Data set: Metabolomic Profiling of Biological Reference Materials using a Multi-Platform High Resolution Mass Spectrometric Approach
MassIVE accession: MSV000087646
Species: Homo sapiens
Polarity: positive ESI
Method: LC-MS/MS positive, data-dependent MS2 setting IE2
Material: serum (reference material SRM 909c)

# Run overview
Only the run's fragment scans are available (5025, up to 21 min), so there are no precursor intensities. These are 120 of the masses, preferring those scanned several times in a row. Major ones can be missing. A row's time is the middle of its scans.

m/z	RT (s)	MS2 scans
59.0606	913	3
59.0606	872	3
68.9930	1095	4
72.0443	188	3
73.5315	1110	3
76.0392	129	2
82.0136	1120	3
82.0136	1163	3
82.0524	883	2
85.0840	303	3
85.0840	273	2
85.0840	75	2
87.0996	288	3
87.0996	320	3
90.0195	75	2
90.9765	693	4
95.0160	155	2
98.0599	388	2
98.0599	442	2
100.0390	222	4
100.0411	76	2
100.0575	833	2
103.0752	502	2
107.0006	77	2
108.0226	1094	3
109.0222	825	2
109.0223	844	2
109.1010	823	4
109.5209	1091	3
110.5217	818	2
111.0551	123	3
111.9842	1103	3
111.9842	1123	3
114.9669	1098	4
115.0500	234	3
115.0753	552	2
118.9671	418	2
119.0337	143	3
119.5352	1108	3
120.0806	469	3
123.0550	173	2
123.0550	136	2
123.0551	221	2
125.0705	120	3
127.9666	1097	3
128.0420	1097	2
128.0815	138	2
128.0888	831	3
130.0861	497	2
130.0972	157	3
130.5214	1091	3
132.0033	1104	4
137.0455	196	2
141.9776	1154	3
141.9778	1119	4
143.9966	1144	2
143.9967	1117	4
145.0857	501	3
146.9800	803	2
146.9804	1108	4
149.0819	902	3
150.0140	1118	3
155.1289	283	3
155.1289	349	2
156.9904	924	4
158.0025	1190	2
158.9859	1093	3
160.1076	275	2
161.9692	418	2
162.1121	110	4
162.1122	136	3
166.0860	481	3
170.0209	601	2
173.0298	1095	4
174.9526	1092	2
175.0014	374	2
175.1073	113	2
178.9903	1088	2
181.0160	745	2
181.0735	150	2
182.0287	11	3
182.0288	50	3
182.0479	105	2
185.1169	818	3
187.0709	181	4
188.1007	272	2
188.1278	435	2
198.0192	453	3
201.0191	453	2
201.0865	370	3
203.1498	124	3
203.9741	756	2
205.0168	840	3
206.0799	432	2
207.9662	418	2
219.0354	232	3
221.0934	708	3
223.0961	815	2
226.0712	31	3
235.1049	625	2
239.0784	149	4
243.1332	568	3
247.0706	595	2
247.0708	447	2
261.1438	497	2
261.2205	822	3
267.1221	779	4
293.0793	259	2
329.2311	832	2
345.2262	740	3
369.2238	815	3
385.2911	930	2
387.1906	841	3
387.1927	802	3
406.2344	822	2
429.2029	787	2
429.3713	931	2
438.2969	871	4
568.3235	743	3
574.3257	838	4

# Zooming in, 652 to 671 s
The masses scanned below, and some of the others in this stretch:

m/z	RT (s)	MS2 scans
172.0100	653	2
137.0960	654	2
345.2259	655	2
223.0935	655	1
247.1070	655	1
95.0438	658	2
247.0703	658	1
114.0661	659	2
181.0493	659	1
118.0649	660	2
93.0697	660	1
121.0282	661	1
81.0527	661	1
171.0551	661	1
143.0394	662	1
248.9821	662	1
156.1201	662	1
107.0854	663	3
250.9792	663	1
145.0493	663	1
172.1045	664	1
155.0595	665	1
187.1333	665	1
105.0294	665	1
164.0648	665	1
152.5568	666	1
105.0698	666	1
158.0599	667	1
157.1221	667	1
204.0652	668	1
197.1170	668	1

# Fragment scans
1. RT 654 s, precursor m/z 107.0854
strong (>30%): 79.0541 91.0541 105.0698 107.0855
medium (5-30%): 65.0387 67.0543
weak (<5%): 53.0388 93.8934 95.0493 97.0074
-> Ion formula C8H11+; adduct and structure open. Confidence 1.00.
Peaks: 53.0388: C4H5+ | 65.0387: C5H5+ | 67.0543: C5H7+ | 79.0541: C6H7+ | 91.0541: C7H7+ | 107.0855: precursor

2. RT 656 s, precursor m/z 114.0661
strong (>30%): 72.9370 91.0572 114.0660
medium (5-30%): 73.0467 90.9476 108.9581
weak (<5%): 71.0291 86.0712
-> Best ion formula, uncertain: C4H8N3O+. The call may need more than this one scan. Much of the strong signal is not assigned to this ion.

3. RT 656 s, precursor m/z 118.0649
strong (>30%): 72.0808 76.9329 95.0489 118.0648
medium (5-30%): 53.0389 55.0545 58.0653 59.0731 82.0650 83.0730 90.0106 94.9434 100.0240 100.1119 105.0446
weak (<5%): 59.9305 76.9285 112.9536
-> Ion formula C8H8N+; adduct and structure open.

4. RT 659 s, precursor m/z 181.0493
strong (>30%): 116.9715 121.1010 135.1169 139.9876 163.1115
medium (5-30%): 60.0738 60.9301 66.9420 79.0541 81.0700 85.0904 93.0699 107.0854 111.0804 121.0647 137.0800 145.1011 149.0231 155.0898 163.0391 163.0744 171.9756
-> Best ion formula, uncertain: C9H9O4+.

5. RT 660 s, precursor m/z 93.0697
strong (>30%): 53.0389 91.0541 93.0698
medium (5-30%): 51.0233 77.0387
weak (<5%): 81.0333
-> Ion formula C7H9+; adduct and structure open.

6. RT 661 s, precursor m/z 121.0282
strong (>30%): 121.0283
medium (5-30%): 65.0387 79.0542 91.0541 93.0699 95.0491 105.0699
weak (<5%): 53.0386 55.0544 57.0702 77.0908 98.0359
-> Ion formula C7H5O2+; adduct and structure open.

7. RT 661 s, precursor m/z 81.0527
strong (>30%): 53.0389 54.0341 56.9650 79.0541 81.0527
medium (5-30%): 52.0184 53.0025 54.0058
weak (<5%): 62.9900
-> No confident match or formula.

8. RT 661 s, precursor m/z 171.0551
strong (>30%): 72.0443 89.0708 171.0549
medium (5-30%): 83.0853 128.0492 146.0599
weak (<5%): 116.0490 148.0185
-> Ion formula C10H7N2O+; adduct and structure open. Another ion of the same compound would help confirm this.

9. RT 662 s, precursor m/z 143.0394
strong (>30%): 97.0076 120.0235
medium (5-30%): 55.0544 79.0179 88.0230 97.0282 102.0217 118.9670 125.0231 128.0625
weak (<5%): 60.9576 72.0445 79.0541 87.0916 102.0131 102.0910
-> Unassigned.

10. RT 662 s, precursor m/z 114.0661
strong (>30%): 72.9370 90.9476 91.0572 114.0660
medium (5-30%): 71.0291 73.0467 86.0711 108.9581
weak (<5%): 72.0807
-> Best ion formula, uncertain: C4H8N3O+. The call may need more than this one scan. Much of the strong signal is not assigned to this ion.

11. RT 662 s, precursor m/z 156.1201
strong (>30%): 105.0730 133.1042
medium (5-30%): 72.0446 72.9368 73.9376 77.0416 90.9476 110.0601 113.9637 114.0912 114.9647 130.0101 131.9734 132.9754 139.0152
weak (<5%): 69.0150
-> Unknown.

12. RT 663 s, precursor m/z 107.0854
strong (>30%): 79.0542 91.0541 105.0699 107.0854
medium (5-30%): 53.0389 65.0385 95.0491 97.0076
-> Ion formula C8H11+; adduct and structure open. Confidence 1.00.
Peaks: 53.0389: C4H5+ | 65.0385: C5H5+ | 79.0542: C6H7+ | 91.0541: C7H7+ | 107.0854: precursor

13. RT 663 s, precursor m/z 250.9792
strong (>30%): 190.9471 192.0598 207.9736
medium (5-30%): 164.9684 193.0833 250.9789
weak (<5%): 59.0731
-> Reads as inorganic or metal-containing ion. Confidence 0.80.

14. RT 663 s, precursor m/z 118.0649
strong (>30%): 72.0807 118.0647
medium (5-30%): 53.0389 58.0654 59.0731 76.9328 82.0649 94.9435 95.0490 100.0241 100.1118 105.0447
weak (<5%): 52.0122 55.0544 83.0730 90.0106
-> Ion formula C8H8N+; adduct and structure open.

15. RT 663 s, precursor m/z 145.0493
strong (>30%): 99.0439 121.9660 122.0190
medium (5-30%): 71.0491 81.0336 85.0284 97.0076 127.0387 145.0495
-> Ion formula C6H9O4+; adduct and structure open. Much of the strong signal is not assigned to this ion.

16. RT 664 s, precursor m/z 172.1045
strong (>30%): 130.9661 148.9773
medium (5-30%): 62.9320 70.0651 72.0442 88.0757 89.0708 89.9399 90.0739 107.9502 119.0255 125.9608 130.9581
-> Best ion formula, uncertain: C9H15O3+. The selected precursor is its M+1 isotope peak.

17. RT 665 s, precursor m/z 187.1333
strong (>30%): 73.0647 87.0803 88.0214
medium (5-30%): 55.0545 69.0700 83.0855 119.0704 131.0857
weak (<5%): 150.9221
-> Fragments with one fitting formula: 119.0704 C5H11O3+, 87.0803 C5H11O+, 83.0855 C6H11+, 73.0647 C4H9O+, 69.0700 C5H9+, 55.0545 C4H7+.

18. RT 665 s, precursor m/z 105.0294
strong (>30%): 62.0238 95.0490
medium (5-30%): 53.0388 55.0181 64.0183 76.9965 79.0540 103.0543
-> Losses from the precursor: HNCO to 62.0238. Fragments with one fitting formula: 55.0181 C3H3O+, 53.0388 C4H5+.

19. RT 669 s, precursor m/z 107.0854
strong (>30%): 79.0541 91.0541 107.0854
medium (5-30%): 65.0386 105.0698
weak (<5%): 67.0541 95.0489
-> Ion formula C8H11+; adduct and structure open. May be an in-source fragment. Confidence 1.00.
Peaks: 65.0386: C5H5+ | 67.0541: C5H7+ | 79.0541: C6H7+ | 91.0541: C7H7+ | 107.0854: precursor

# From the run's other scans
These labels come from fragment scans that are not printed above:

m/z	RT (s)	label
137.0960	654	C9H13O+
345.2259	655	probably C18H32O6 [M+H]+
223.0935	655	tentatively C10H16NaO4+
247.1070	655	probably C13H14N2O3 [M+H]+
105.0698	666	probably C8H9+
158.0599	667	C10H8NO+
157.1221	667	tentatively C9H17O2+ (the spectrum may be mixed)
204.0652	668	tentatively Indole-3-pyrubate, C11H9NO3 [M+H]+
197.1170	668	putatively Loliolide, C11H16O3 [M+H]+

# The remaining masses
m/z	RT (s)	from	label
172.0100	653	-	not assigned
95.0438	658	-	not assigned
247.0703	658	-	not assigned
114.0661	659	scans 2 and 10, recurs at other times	tentatively C4H8N3O+ (the spectrum may be mixed) (perhaps background, or a peak's tail)
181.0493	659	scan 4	tentatively C9H9O4+
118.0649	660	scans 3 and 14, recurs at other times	probably C8H8N+ (perhaps background, or a peak's tail)
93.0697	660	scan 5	probably C7H9+
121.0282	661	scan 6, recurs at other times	probably C7H5O2+ (perhaps background, or a peak's tail)
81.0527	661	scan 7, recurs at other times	not assigned (perhaps background, or a peak's tail)
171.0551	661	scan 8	probably C10H7N2O+
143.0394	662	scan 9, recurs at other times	not assigned (perhaps background, or a peak's tail)
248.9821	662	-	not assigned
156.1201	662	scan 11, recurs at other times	not assigned (perhaps background, or a peak's tail)
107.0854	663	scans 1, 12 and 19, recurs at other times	C8H11+ (perhaps background, or a peak's tail)
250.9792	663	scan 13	probably an inorganic or metal-containing ion
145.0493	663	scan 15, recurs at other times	probably C6H9O4+ (the spectrum may be mixed) (perhaps background, or a peak's tail)
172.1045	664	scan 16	perhaps an isotope peak of C9H15O3+
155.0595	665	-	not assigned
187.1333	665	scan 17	not assigned
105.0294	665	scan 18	not assigned
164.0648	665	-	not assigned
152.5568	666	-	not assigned